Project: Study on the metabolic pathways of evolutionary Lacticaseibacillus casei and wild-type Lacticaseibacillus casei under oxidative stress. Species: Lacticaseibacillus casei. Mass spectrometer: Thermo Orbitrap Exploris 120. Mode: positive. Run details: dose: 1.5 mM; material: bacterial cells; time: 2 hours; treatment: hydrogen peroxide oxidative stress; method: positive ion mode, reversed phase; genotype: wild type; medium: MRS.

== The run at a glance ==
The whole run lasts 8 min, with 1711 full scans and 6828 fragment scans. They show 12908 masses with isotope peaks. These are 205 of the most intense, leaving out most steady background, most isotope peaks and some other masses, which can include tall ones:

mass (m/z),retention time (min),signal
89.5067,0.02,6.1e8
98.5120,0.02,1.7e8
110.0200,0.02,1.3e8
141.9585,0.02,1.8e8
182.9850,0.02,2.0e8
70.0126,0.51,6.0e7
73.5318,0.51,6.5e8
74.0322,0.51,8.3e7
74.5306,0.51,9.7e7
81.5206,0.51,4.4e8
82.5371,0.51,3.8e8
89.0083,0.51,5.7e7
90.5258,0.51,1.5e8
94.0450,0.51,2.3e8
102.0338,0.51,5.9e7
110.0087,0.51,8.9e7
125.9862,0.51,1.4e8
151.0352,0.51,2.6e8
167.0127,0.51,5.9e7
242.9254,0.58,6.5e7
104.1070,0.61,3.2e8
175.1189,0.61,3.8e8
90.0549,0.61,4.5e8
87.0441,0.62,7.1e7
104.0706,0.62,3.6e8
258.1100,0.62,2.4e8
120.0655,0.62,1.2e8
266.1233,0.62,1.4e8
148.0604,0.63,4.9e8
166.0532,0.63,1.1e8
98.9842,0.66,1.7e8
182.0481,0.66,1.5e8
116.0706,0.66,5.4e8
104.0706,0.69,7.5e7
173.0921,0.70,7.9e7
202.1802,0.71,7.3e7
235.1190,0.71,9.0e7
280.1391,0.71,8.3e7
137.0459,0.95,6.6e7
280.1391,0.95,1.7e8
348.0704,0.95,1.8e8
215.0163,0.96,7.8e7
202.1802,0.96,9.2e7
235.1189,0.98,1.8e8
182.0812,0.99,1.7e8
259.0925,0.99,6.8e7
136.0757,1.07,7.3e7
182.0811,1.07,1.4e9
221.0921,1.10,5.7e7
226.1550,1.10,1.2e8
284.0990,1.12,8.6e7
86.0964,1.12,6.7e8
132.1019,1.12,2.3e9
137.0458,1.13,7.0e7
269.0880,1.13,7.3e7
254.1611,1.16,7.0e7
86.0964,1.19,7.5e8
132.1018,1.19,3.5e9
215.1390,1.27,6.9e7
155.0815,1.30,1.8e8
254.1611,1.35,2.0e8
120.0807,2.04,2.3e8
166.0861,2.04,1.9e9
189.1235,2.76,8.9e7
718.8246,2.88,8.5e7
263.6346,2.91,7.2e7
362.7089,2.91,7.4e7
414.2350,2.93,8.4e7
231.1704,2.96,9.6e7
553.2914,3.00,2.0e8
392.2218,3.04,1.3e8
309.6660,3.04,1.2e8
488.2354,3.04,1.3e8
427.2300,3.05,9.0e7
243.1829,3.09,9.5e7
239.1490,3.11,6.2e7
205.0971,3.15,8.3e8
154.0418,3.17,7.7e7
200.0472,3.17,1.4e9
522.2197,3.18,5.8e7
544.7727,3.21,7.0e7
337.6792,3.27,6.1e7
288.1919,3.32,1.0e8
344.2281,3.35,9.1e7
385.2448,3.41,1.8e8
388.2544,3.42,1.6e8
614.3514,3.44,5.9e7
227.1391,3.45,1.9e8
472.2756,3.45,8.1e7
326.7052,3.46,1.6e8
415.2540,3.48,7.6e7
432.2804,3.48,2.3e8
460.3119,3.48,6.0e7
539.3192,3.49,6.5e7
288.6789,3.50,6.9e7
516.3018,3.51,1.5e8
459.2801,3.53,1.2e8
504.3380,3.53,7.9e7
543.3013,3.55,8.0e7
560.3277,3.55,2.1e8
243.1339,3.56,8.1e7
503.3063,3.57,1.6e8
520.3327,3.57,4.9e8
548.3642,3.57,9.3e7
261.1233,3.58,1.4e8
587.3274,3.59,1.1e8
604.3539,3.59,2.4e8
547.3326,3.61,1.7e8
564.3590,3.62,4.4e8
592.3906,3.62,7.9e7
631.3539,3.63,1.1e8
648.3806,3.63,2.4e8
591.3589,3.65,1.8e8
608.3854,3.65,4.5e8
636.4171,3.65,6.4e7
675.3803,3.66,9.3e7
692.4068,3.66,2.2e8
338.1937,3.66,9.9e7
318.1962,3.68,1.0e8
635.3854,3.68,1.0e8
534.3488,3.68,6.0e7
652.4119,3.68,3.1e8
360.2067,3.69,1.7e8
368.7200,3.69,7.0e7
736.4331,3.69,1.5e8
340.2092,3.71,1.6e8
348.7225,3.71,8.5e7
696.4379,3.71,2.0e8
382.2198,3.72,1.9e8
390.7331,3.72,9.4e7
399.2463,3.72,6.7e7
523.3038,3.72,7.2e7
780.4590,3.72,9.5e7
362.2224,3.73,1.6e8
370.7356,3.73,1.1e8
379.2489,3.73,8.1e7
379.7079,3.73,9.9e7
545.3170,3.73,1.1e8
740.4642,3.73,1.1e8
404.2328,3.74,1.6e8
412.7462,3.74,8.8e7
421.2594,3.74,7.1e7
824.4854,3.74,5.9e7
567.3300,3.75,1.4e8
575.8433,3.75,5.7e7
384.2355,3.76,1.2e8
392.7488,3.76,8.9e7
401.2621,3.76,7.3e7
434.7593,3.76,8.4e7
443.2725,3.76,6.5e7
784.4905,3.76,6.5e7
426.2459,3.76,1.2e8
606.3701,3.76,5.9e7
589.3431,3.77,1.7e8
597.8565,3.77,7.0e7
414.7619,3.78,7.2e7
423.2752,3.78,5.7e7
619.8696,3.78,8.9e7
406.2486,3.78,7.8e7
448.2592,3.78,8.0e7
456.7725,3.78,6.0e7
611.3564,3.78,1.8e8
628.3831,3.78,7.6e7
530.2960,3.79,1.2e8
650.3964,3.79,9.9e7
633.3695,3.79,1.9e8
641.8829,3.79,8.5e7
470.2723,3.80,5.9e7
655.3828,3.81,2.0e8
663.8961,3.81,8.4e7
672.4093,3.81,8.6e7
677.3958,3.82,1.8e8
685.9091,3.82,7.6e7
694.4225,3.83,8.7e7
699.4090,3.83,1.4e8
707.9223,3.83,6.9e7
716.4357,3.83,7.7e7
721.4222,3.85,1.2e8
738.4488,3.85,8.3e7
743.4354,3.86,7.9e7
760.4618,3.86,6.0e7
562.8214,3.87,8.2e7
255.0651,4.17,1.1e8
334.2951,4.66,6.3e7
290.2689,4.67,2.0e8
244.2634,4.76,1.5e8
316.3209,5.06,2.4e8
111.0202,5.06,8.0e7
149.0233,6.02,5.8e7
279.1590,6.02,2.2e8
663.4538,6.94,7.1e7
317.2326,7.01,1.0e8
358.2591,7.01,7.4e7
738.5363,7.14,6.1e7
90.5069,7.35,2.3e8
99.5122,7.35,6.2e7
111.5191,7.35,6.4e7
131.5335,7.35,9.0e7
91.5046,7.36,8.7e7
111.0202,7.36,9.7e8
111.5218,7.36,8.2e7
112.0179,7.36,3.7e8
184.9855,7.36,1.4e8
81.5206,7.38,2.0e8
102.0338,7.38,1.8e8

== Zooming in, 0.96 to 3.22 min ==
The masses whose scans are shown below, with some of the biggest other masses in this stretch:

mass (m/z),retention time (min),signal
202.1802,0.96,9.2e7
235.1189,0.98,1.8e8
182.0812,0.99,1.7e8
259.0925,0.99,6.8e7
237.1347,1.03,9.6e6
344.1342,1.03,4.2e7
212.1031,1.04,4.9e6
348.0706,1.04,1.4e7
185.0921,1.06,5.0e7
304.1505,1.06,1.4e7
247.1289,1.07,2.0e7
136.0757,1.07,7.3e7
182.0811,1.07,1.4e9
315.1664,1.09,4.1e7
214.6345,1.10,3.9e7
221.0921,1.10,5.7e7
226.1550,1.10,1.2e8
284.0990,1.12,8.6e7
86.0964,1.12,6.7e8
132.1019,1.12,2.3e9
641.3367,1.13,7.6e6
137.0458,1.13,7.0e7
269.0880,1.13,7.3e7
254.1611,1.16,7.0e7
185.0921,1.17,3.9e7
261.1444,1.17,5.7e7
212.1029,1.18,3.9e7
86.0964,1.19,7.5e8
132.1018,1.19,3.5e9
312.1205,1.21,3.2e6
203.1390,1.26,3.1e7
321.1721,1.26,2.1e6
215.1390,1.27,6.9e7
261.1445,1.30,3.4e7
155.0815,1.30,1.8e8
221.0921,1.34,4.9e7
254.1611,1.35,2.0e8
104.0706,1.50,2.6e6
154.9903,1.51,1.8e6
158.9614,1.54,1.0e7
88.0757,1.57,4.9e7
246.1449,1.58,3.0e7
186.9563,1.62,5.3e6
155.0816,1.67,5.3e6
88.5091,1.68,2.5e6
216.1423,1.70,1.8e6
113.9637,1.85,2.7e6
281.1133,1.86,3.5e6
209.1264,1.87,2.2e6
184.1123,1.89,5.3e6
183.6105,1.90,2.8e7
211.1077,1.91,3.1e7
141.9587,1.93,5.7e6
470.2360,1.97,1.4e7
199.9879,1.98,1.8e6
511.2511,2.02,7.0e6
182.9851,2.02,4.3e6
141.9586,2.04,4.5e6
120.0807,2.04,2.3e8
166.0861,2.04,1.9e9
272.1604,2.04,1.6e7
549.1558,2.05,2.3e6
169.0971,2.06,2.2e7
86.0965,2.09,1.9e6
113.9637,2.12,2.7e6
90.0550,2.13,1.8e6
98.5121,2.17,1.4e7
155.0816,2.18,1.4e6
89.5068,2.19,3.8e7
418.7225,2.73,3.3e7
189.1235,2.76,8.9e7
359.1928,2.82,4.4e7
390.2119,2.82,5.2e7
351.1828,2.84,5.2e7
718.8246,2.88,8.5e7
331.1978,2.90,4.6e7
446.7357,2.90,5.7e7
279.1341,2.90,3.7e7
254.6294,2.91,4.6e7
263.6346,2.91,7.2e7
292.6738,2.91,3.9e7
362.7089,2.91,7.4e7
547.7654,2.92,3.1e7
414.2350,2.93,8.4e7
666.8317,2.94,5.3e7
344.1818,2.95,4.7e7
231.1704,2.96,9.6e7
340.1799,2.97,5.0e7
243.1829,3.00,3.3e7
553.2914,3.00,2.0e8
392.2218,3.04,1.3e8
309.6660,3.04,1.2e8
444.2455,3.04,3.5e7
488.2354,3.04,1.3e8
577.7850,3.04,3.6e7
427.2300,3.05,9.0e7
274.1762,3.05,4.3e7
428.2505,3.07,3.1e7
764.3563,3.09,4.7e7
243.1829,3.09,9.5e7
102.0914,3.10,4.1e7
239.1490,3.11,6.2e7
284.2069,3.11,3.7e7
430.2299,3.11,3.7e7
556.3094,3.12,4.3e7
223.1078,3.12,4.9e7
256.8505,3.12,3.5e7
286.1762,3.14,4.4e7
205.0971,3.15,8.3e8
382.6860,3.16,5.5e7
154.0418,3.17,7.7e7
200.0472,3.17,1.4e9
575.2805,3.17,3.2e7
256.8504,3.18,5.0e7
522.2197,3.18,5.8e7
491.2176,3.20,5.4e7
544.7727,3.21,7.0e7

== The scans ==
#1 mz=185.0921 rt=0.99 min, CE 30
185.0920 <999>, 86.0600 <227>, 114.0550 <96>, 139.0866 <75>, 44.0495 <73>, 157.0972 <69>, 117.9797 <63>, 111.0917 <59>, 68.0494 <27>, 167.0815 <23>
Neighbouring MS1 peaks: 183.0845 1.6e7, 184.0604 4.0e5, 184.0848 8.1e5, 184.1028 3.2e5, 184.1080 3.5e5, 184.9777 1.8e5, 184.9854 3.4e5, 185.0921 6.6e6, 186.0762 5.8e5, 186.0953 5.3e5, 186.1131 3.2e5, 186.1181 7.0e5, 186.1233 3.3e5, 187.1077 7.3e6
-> Composition C8H13N2O3+; not identified further. (p = 1.00).
Peak formulas, by exact mass:
  44.0495 C2H6N+ (loss of C6H7NO3)
  68.0494 C4H6N+ (loss of C4H7NO3)
  86.0600 C4H8NO+ (loss of C4H5NO2)
  111.0917 C6H11N2+ (loss of C2H2O3)
  114.0550 C5H8NO2+ (loss of C3H5NO)
  139.0866 C7H11N2O+ (loss of CH2O2)
  157.0972 C7H13N2O2+ (loss of CO)
  167.0815 C8H11N2O2+ (loss of H2O)
  185.0920 C8H13N2O3+ (precursor)
Ranked candidates for C8H12N2O3 [M+H]+:
  16% S,R,R-cyclo(Ala, OHPro), CC1N=C(O)C2CC(O)CN2C1=O
  84% not listed

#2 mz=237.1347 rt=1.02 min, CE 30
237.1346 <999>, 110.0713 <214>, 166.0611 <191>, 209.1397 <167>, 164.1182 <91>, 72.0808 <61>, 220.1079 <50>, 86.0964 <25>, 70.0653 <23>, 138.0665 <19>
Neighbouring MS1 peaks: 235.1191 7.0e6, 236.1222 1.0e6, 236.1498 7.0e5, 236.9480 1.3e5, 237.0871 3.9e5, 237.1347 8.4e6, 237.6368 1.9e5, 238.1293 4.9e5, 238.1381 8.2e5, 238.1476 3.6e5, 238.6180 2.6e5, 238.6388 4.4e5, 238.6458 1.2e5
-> Composition C11H17N4O2+; not identified further. This scan alone may not settle the call. (p = 0.98).
Peak formulas, by exact mass:
  70.0653 C4H8N+ (loss of C7H9N3O2)
  72.0808 C4H10N+ (loss of C7H7N3O2)
  86.0964 C5H12N+ (loss of C6H5N3O2)
  110.0713 C5H8N3+ (loss of C6H9NO2)
  138.0665 C6H8N3O+ (loss of C5H9NO)
  164.1182 C9H14N3+ (loss of C2H3NO2)
  166.0611 C7H8N3O2+ (loss of C4H9N)
  209.1397 C10H17N4O+ (loss of CO)
  220.1079 C11H14N3O2+ (loss of NH3)
  237.1346 C11H17N4O2+ (precursor)

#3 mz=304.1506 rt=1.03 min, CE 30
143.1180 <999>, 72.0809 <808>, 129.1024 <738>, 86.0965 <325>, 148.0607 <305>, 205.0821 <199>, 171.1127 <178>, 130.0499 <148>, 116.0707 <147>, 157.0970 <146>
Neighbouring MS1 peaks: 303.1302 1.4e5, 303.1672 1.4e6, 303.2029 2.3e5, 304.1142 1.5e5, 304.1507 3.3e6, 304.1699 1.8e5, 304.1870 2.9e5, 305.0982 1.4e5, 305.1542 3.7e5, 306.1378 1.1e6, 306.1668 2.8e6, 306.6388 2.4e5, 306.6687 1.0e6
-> Likely formula C12H21N3O6 ([M+H]+, ion C12H22N3O6+). (p = 0.98).
Peak formulas, by exact mass:
  72.0809 C4H10N+
  86.0965 C5H12N+
  116.0707 C5H10NO2+ (loss of C7H12N2O4)
  129.1024 C6H13N2O+ (loss of C6H9NO5)
  130.0499 C5H8NO3+ (loss of C7H14N2O3)
  143.1180 C7H15N2O+ (loss of C5H7NO5)
  148.0607 C5H10NO4+ (loss of C7H12N2O2)
  157.0970 C7H13N2O2+ (loss of C5H9NO4)
  171.1127 C8H15N2O2+ (loss of C4H7NO4)
  205.0821 C7H13N2O5+ (loss of C5H9NO)
Ranked candidates for C12H21N3O6 [M+H]+:
  43% Val-Gly-Glu, CC(C)C(N)C(=O)NCC(=O)NC(CCC(=O)O)C(=O)O
  3% Gly-Val-Glu, CC(C)C(NC(=O)CN)C(=O)NC(CCC(=O)O)C(=O)O
  54% not listed

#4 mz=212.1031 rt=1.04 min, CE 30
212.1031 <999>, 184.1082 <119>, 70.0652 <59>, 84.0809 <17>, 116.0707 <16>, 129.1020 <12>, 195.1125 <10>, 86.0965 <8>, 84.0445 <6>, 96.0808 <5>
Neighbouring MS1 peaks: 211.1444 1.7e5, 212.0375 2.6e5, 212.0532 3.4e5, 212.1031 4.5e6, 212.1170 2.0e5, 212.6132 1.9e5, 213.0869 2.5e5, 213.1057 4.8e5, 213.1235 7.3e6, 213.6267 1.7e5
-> Composition C9H14N3O3+; not identified further. (p = 0.99).
Peak formulas, by exact mass:
  70.0652 C4H8N+ (loss of C5H6N2O3)
  84.0445 C4H6NO+ (loss of C5H8N2O2)
  84.0809 C5H10N+ (loss of C4H4N2O3)
  86.0965 C5H12N+ (loss of C4H2N2O3)
  96.0808 C6H10N+ (loss of C3H4N2O3)
  116.0707 C5H10NO2+ (loss of C4H4N2O)
  129.1020 C6H13N2O+ (loss of C3HNO2)
  184.1082 C8H14N3O2+ (loss of CO)
  212.1031 C9H14N3O3+ (precursor)

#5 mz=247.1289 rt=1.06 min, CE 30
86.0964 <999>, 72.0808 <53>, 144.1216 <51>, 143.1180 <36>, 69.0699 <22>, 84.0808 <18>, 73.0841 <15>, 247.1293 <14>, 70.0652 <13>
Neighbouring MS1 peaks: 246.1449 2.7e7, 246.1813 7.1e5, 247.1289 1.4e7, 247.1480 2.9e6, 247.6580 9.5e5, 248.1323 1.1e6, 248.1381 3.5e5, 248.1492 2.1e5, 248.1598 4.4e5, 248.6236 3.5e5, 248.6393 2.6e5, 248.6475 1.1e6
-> Likely formula C10H18N2O5 ([M+H]+, ion C10H19N2O5+). (p = 0.99).
Peak formulas, by exact mass:
  72.0808 C4H10N+ (loss of C6H9NO5)
  86.0964 C5H12N+ (loss of C5H7NO5)
  247.1293 C10H19N2O5+ (precursor)
Ranked candidates for C10H18N2O5 [M+H]+:
  46% Ile-Asp, CCC(C)C(N)C(=O)NC(CC(=O)O)C(=O)O
  6% Leu-Asp, CC(C)CC(N)C(=O)NC(CC(=O)O)C(=O)O
  48% not listed

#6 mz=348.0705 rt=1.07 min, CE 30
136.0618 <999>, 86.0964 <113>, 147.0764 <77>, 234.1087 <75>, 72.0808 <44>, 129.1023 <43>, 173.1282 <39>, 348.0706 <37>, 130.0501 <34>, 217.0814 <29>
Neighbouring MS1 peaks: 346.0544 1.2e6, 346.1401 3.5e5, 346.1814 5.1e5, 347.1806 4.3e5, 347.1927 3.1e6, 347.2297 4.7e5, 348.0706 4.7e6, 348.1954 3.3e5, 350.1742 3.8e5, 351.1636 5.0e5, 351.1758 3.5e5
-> [M+H]+ of C10H14N5O7P. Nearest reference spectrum 3'-AMP, c12ncn(C3OC(CO)C(OP(=O)(O)O)C3O)c1ncnc2N; the fit is partial, so an isomer is as likely.
Peak formulas, by exact mass:
  136.0618 C5H6N5+
  348.0706 C10H15N5O7P+ (precursor)

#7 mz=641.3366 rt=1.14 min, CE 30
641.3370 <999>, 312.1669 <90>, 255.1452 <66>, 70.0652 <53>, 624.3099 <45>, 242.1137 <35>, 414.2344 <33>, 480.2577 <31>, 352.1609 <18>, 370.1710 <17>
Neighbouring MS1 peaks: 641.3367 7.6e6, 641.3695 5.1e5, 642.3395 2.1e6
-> Likely formula C26H44N10O9 ([M+H]+, ion C26H45N10O9+). (p = 0.90). Class: Polypeptides.
Peak formulas, by exact mass:
  70.0652 C4H8N+
  242.1137 C10H16N3O4+
  255.1452 C11H19N4O3+
  312.1669 C13H22N5O4+
  414.2344 C18H32N5O6+
  624.3099 C26H42N9O9+ (loss of NH3)
  641.3370 C26H45N10O9+ (precursor)

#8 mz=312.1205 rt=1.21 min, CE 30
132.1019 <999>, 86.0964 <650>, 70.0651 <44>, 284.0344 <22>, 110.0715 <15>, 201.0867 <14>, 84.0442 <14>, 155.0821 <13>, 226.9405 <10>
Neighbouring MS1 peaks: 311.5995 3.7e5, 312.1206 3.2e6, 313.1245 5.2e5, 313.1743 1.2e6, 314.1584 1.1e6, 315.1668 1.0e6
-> Low-mass fragments fit 132.1019 C6H14NO2+, 86.0964 C5H12N+. Candidate ion formulas, none certain: C16H19NNaO4+ 0.16.

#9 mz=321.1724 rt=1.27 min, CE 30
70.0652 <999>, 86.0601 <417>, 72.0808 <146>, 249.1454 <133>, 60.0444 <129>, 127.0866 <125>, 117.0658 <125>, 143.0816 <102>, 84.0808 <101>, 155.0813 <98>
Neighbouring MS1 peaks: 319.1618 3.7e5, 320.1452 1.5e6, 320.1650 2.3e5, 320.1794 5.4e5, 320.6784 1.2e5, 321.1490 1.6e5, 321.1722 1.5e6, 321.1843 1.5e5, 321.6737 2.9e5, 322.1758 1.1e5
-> Low-mass fragments fit 127.0866 C6H11N2O+, 117.0658 C4H9N2O2+, 86.0601 C4H8NO+, 84.0808 C5H10N+, 72.0808 C4H10N+, 70.0652 C4H8N+, 60.0444 C2H6NO+. Candidate ion formulas, none certain: C17H26N2O2P+ 0.31.

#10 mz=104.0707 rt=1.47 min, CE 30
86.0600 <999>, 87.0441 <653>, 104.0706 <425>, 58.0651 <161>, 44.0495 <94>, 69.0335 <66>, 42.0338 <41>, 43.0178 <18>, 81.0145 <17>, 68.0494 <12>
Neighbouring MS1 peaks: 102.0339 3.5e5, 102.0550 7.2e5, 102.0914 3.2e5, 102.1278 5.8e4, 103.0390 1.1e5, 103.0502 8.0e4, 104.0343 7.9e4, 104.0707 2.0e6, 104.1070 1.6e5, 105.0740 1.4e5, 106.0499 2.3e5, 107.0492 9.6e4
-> Composition C4H10NO2+; not identified further. This scan alone may not settle the call. (p = 0.98).
Peak formulas, by exact mass:
  42.0338 C2H4N+ (loss of C2H6O2)
  44.0495 C2H6N+ (loss of C2H4O2)
  58.0651 C3H8N+ (loss of CH2O2)
  69.0335 C4H5O+ (loss of H2O + NH3)
  86.0600 C4H8NO+ (loss of H2O)
  87.0441 C4H7O2+ (loss of NH3)
  104.0706 C4H10NO2+ (precursor)

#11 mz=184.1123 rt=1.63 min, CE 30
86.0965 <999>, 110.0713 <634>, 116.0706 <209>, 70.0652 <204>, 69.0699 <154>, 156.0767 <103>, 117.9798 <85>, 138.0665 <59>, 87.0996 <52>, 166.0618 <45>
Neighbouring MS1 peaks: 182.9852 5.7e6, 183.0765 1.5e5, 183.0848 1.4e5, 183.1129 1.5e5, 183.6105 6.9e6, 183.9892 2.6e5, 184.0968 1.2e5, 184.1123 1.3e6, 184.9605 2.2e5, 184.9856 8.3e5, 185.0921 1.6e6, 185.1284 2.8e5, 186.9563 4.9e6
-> Not annotated. The spectrum may be mixed.

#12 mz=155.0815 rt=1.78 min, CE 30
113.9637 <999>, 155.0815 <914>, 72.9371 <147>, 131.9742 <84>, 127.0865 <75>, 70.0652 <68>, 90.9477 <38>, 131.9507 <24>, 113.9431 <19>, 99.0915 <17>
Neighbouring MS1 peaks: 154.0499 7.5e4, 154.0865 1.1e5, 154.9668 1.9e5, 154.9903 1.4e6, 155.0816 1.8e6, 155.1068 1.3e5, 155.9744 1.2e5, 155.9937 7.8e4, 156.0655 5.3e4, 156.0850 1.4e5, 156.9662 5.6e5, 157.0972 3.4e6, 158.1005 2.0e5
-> Composition C7H11N2O2+; not identified further. Much of the strong signal is not assigned to this ion. The spectrum may be mixed.

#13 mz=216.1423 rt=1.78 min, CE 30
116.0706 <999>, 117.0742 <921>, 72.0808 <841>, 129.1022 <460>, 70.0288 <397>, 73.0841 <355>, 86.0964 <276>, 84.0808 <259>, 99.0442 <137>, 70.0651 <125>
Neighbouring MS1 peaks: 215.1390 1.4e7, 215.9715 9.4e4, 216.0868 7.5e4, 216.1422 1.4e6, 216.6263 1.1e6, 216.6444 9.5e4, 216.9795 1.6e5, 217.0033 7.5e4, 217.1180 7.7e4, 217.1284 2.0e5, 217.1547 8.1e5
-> Likely Valylproline, CC(C)C(N)C(=O)N1CCCC1C(=O)O or a close isomer (C10H18N2O3, [M+H]+). (p = 0.71) Class: Carboxylic acids and derivatives. What was isolated is the M+1 isotope of that ion. The spectrum may be mixed.

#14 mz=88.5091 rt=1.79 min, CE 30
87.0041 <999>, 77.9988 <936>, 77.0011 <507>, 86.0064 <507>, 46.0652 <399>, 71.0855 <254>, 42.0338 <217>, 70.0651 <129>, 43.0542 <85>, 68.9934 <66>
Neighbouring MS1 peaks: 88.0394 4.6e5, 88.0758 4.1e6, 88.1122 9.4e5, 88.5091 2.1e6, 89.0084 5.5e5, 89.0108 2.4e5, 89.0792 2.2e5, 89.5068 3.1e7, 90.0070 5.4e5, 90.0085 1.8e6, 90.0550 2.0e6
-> No confident match or formula. The spectrum may be mixed.

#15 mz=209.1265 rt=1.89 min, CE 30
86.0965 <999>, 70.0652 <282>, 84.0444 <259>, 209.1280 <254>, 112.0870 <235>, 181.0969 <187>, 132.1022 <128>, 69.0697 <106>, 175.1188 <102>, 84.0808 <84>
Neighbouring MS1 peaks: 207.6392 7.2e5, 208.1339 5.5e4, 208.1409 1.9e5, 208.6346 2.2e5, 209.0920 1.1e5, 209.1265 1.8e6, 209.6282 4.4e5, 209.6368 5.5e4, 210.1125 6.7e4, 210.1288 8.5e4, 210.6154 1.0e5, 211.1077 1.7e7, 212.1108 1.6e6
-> Best ion formula, uncertain: C11H17N2O2+. (p = 0.89).
Peak formulas, by exact mass:
  69.0697 C5H9+ (loss of C6H8N2O2)
  70.0652 C4H8N+ (loss of C7H9NO2)
  84.0444 C4H6NO+ (loss of C7H11NO)
  84.0808 C5H10N+ (loss of C6H7NO2)
  86.0965 C5H12N+ (loss of C6H5NO2)
  132.1022 C6H14NO2+ (loss of C5H3N)
  181.0969 C9H13N2O2+ (loss of C2H4)
  209.1280 C11H17N2O2+ (precursor)

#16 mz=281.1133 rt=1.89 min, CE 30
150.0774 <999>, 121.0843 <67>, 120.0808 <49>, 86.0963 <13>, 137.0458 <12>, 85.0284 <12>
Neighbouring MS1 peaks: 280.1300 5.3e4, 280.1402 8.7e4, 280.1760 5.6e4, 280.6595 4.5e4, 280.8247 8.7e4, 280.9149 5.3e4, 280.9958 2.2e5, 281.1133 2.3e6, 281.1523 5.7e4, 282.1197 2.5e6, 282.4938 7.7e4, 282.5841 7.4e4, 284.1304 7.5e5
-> Composition C13H17N2O5+; not identified further. This scan alone may not settle the call.

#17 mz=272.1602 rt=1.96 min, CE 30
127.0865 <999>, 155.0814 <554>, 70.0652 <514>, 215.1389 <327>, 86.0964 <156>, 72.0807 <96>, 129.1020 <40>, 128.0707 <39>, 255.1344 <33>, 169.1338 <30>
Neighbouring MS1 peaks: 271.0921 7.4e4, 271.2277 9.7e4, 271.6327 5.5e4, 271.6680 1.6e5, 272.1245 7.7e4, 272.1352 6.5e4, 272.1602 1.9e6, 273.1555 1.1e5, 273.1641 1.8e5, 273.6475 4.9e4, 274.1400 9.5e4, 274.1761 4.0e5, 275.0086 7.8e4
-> Tentatively Gly-Pro-Val, CC(C)C(NC(=O)C1CCCN1C(=O)CN)C(=O)O or a related isomer (C12H21N3O4, [M+H]+). (p = 0.68).
Peak formulas, by exact mass:
  70.0652 C4H8N+
  72.0807 C4H10N+
  86.0964 C5H12N+ (loss of C7H10N2O4)
  127.0865 C6H11N2O+ (loss of C6H11NO3)
  129.1020 C6H13N2O+ (loss of C6H9NO3)
  155.0814 C7H11N2O2+ (loss of C5H11NO2)
  215.1389 C10H19N2O3+ (loss of C2H3NO)

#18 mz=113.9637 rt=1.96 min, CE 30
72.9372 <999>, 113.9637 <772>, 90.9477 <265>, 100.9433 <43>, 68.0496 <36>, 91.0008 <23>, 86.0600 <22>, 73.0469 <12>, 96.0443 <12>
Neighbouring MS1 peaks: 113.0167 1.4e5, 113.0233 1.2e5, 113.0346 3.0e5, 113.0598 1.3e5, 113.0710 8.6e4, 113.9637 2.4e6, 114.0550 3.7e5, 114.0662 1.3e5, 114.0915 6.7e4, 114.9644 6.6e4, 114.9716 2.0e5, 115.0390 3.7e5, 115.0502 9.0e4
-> Likely iron adduct ion: FeC2H4NO+. (p = 0.97)

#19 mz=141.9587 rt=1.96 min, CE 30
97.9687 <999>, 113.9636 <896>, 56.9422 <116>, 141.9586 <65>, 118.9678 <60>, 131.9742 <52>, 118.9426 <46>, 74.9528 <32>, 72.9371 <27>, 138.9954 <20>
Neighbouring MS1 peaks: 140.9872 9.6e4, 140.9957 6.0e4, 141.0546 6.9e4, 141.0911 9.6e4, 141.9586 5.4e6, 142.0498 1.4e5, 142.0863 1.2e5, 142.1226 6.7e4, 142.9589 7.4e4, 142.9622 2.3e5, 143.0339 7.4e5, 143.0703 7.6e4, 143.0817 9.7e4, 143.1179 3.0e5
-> Reads as inorganic or metal-containing ion. (p = 0.80)

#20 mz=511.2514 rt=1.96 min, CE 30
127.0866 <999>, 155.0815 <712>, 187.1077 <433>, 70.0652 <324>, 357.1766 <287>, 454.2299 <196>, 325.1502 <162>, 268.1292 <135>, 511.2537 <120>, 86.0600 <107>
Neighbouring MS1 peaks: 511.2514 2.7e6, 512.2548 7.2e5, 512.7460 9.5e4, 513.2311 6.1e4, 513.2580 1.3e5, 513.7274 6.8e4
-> Tentatively CC(NC(=O)C1CCCN1C(=O)CNC(=O)C1CC(O)CN1C(=O)C1CCCN1C(=O)CN)C(=O)O or a related isomer (C22H34N6O8, [M+H]+). (p = 0.65).
Peak formulas, by exact mass:
  70.0652 C4H8N+
  86.0600 C4H8NO+
  127.0866 C6H11N2O+
  155.0815 C7H11N2O2+
  187.1077 C8H15N2O3+
  268.1292 C12H18N3O4+
  325.1502 C14H21N4O5+ (loss of C8H14N2O3)
  357.1766 C15H25N4O6+ (loss of C7H10N2O2)
  454.2299 C20H32N5O7+ (loss of C2H3NO)
  511.2537 C22H35N6O8+ (precursor)

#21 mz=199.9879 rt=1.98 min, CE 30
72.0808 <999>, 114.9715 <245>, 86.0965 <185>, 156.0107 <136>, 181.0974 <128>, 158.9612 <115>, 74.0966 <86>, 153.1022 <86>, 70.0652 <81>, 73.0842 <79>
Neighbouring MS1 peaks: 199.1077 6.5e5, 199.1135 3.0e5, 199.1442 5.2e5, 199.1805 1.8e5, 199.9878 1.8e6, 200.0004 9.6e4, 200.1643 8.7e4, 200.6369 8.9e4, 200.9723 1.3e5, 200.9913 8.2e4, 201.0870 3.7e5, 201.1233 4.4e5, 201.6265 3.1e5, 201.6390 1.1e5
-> Reads as metal adduct ion. This scan alone may not settle the call. (p = 0.72)

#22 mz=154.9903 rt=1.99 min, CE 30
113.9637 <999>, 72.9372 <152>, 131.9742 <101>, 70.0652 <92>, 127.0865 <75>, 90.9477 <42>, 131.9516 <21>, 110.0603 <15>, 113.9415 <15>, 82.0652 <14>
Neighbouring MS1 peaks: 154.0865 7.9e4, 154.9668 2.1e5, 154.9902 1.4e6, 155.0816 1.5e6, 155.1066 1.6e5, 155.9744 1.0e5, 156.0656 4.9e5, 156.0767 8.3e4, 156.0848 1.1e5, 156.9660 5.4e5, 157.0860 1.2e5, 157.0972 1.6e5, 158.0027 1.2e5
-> Reads as inorganic or metal-containing ion. (p = 0.80) The spectrum may be mixed.

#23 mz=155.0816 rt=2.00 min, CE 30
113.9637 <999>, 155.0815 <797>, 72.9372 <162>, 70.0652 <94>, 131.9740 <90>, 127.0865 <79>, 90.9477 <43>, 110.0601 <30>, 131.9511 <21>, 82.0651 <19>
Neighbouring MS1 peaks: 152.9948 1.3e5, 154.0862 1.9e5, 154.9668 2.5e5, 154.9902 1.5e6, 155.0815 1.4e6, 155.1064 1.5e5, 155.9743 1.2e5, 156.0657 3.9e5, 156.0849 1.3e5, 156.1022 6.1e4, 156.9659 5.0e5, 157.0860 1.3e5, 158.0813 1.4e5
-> Composition C7H11N2O2+; not identified further. May be an in-source fragment. Much of the strong signal is not assigned to this ion. The spectrum may be mixed.

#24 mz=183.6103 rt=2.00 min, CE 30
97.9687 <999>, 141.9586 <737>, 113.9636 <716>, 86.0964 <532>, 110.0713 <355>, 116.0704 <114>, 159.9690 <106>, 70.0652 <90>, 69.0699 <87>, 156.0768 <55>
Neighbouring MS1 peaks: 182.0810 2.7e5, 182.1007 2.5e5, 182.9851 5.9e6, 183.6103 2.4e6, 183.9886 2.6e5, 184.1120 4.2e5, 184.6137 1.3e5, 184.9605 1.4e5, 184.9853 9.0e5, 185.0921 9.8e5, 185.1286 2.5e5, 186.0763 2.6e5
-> Reads as multiply charged ion. This ion alone may not settle the call. (p = 0.90) The spectrum may be mixed.

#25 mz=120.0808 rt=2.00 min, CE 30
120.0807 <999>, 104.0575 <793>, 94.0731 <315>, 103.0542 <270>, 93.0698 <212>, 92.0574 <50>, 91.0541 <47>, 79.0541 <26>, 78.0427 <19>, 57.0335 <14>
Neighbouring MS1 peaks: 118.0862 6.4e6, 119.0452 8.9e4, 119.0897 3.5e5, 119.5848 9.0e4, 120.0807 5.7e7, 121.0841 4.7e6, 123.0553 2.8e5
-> Composition C8H10N+; not identified further. May be an in-source fragment.

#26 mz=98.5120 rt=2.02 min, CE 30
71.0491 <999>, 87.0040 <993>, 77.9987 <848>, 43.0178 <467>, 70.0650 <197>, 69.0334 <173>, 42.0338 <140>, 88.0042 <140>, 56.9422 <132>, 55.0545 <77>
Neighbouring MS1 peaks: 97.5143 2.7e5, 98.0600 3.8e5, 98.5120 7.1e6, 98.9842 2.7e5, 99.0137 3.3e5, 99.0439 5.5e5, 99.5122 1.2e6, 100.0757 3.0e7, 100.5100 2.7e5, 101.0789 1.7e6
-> No annotation.

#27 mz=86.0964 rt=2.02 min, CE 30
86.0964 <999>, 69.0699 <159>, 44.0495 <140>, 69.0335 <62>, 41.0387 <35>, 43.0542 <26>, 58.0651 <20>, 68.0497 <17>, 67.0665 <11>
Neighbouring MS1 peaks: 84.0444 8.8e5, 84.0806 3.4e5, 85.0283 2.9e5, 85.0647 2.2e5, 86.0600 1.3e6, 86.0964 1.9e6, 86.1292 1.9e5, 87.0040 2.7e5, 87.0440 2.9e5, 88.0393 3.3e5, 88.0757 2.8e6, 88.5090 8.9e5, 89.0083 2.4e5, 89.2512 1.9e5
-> Likely formula C5H11N ([M+H]+, ion C5H12N+). (p = 0.77).
Peak formulas, by exact mass:
  41.0387 C3H5+ (loss of C2H7N)
  43.0542 C3H7+ (loss of C2H5N)
  44.0495 C2H6N+ (loss of C3H6)
  58.0651 C3H8N+ (loss of C2H4)
  69.0699 C5H9+ (loss of NH3)
  86.0964 C5H12N+ (precursor)
Ranked candidates for C5H11N [M+H]+:
  4% 3-methylbutan-1-imine, CC(C)CC=N
  4% Piperidine, C1CCNCC1
  4% 2-Methylpyrrolidine, CC1CCCN1
  88% not listed

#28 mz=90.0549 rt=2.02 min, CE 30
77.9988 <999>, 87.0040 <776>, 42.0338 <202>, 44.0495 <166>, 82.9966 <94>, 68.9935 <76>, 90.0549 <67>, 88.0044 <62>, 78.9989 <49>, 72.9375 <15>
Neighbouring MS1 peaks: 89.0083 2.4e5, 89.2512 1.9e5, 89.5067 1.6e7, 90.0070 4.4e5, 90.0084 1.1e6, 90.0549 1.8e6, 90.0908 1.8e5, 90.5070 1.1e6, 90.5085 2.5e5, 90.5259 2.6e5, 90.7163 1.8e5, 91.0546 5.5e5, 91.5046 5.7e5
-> Composition C3H8NO2+; not identified further. Much of the strong signal is not assigned to this ion. The spectrum may be mixed.

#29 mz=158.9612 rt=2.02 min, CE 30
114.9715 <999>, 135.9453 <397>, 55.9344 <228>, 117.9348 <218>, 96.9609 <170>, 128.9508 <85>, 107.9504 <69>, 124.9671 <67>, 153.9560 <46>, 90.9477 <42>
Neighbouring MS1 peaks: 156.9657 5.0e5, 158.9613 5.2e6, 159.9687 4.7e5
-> Reads as inorganic or metal-containing ion. (p = 0.80)

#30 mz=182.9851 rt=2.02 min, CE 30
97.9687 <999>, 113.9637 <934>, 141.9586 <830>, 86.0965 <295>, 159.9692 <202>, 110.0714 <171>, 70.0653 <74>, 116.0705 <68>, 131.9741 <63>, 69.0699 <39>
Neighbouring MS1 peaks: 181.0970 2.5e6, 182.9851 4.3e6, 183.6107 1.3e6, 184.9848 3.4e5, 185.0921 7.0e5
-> Reads as inorganic or metal-containing ion. (p = 0.80)

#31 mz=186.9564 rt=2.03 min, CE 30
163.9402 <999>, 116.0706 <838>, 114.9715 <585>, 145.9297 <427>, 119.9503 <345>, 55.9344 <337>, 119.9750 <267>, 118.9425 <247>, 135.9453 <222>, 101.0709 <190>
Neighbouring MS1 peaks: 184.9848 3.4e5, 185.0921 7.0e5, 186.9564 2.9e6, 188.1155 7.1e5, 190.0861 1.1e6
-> Reads as inorganic or metal-containing ion. (p = 0.80)

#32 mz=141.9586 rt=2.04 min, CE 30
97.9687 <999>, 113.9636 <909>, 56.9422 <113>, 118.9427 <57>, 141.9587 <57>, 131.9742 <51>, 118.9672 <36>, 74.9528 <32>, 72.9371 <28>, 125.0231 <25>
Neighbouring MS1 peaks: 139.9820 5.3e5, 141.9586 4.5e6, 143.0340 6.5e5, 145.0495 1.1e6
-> Reads as inorganic or metal-containing ion. (p = 0.80)

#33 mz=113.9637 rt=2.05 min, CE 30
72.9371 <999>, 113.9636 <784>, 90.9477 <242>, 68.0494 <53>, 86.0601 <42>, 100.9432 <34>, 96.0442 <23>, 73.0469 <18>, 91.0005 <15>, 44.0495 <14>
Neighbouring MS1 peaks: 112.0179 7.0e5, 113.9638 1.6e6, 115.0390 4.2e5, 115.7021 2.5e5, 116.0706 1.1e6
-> Likely iron adduct ion: FeC2H4NO+. (p = 0.97)

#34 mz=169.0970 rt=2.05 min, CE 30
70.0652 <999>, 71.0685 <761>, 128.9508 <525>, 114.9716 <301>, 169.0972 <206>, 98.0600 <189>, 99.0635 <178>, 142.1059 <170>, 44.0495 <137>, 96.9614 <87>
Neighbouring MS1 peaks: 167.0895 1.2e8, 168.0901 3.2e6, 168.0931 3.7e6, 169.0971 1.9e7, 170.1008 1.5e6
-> Likely formula C8H12N2O2 ([M+H]+, ion C8H13N2O2+). Much of the strong signal is not assigned to this ion.

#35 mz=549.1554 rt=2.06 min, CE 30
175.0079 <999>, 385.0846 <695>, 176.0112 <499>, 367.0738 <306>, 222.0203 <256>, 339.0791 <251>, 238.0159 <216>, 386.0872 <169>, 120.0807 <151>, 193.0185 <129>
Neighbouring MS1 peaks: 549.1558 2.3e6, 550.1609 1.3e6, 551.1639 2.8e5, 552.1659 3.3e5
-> Low-mass fragments fit 120.0807 C8H10N+.

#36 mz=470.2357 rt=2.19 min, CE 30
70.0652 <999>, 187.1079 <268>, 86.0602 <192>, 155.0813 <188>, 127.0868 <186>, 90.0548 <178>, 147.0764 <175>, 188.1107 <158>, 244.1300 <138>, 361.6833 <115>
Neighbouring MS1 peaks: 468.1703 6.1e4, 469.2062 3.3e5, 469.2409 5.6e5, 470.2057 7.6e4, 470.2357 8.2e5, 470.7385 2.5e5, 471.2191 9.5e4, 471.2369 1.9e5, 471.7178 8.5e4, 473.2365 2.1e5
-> Low-mass fragments fit 155.0813 C7H11N2O2+, 147.0764 C5H11N2O3+, 127.0868 C6H11N2O+, 90.0548 C3H8NO2+, 86.0602 C4H8NO+, 70.0652 C4H8N+.

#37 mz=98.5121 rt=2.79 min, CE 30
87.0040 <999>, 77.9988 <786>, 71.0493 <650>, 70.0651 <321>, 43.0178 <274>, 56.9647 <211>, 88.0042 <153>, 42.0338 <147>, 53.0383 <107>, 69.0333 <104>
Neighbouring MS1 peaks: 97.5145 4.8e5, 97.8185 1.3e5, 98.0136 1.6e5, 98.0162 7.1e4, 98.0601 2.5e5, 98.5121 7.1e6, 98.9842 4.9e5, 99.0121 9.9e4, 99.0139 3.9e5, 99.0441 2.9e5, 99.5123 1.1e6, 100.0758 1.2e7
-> Unassigned.

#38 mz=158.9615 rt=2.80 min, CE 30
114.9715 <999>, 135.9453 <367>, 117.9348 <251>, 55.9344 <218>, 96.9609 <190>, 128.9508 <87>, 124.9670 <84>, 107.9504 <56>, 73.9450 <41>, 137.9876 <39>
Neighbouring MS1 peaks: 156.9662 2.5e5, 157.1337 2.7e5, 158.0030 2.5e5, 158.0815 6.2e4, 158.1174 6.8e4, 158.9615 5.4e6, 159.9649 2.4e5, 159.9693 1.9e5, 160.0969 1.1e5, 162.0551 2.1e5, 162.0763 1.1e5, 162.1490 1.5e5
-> Reads as salt cluster ion. (p = 0.80)

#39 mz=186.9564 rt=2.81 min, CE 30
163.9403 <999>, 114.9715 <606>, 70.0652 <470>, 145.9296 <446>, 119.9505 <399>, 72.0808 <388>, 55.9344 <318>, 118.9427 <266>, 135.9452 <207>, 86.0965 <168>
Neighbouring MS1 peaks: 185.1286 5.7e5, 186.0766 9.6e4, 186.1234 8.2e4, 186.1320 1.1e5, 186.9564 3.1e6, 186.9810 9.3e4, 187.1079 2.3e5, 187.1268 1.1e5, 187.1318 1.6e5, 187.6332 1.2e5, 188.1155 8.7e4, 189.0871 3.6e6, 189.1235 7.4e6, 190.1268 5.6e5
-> Reads as inorganic or metal-containing ion. (p = 0.80)

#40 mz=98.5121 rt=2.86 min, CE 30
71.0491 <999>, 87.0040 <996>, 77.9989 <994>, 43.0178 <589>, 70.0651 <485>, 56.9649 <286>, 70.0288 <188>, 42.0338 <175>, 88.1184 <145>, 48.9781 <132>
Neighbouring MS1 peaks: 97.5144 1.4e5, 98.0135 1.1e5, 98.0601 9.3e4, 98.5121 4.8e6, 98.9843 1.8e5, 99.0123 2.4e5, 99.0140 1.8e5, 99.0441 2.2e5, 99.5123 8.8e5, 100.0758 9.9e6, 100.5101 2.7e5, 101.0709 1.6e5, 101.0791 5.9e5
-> Unknown.

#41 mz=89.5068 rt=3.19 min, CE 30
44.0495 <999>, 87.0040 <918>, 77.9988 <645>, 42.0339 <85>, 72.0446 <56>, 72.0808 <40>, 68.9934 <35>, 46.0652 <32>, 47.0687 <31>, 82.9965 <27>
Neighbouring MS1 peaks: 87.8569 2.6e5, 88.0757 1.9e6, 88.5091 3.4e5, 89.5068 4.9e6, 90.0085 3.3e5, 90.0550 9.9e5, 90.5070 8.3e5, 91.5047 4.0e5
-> Unknown.

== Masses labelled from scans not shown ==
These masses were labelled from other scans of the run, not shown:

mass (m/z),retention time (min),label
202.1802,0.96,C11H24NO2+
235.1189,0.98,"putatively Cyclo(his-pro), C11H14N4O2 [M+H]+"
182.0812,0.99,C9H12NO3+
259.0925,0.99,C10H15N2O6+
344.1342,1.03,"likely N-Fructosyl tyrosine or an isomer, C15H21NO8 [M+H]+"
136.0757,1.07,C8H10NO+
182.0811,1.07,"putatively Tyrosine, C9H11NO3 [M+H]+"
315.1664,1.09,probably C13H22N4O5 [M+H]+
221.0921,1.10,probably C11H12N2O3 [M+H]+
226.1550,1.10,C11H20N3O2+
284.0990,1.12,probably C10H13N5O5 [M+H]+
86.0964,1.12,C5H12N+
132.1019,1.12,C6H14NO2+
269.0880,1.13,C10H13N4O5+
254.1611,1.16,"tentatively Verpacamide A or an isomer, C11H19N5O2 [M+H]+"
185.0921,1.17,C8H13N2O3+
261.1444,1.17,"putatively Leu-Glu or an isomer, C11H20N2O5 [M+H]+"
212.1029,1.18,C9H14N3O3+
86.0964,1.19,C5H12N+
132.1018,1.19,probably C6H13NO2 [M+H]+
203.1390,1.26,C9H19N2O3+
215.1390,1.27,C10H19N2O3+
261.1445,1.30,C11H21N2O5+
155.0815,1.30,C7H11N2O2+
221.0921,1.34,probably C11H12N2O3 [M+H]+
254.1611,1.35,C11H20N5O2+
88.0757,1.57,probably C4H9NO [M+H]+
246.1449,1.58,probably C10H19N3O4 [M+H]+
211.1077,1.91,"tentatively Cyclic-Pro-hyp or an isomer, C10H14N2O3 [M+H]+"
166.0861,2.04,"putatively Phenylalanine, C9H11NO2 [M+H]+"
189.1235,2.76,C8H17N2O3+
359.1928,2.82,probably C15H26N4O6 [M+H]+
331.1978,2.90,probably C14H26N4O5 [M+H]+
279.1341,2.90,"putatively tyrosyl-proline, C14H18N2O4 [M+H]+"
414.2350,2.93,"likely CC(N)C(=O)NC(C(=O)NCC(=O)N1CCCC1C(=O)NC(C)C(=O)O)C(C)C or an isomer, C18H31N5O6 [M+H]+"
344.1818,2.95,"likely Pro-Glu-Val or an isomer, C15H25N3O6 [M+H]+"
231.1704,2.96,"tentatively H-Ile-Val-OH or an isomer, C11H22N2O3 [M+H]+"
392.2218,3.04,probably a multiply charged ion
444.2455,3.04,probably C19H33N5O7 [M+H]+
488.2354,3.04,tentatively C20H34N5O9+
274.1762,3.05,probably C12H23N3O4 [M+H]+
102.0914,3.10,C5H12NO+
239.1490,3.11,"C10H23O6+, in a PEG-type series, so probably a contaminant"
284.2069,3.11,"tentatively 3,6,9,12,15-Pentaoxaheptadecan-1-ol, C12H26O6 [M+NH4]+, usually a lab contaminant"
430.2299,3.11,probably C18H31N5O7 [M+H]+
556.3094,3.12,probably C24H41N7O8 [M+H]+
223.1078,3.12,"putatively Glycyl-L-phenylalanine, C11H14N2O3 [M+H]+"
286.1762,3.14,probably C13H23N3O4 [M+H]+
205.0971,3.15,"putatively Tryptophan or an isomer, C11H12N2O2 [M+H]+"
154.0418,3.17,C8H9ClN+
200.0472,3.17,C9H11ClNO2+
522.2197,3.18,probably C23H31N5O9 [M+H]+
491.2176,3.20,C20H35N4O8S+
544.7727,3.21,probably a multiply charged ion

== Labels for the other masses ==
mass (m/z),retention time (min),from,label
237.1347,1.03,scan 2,probably C11H17N4O2+
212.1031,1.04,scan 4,C9H14N3O3+
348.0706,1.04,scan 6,"tentatively 3'-AMP or an isomer, C10H14N5O7P [M+H]+"
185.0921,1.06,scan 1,C8H13N2O3+
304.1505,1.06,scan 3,probably C12H21N3O6 [M+H]+
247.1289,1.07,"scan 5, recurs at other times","probably C10H18N2O5 [M+H]+ (perhaps background, or a peak's tail)"
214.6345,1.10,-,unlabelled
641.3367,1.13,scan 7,probably C26H44N10O9 [M+H]+
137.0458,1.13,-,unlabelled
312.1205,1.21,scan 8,unlabelled
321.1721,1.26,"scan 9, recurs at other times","unlabelled (perhaps background, or a peak's tail)"
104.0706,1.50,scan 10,probably C4H10NO2+
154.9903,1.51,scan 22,probably an inorganic or metal-containing ion
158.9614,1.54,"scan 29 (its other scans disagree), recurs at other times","probably an inorganic or metal-containing ion (perhaps background, or a peak's tail)"
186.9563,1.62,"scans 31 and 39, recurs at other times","probably an inorganic or metal-containing ion (perhaps background, or a peak's tail)"
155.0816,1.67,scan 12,probably C7H11N2O2+ (the spectrum may be mixed)
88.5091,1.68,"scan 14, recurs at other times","unlabelled (perhaps background, or a peak's tail)"
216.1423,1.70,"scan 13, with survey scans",probably an isotope peak of 215.1390
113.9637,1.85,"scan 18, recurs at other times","probably an iron adduct ion (perhaps background, or a peak's tail)"
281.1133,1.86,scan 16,probably C13H17N2O5+
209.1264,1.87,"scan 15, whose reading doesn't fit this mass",unlabelled
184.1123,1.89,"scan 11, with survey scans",probably an isotope peak of 183.6105
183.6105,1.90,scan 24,probably a multiply charged ion
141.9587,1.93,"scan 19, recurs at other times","probably an inorganic or metal-containing ion (perhaps background, or a peak's tail)"
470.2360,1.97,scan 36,unlabelled
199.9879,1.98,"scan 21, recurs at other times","probably a metal adduct ion (perhaps background, or a peak's tail)"
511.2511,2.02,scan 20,"tentatively CC(NC(=O)C1CCCN1C(=O)CNC(=O)C1CC(O)CN1C(=O)C1CCCN1C(=O)CN)C(=O)O or an isomer, C22H34N6O8 [M+H]+"
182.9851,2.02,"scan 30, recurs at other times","probably an inorganic or metal-containing ion (perhaps background, or a peak's tail)"
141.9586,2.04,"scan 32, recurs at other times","probably an inorganic or metal-containing ion (perhaps background, or a peak's tail)"
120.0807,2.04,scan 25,probably C8H10N+
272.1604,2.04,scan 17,"tentatively Gly-Pro-Val or an isomer, C12H21N3O4 [M+H]+"
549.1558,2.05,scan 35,unlabelled
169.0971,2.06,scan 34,probably C8H12N2O2 [M+H]+ (the spectrum may be mixed)
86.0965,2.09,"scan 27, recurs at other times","probably C5H11N [M+H]+ (perhaps background, or a peak's tail)"
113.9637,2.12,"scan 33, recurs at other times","probably an iron adduct ion (perhaps background, or a peak's tail)"
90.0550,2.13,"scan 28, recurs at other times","probably C3H8NO2+ (the spectrum may be mixed) (perhaps background, or a peak's tail)"
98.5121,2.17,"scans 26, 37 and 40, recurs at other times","unlabelled (perhaps background, or a peak's tail)"
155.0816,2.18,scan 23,probably C7H11N2O2+ (the spectrum may be mixed)
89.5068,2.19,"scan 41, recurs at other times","unlabelled (perhaps background, or a peak's tail)"
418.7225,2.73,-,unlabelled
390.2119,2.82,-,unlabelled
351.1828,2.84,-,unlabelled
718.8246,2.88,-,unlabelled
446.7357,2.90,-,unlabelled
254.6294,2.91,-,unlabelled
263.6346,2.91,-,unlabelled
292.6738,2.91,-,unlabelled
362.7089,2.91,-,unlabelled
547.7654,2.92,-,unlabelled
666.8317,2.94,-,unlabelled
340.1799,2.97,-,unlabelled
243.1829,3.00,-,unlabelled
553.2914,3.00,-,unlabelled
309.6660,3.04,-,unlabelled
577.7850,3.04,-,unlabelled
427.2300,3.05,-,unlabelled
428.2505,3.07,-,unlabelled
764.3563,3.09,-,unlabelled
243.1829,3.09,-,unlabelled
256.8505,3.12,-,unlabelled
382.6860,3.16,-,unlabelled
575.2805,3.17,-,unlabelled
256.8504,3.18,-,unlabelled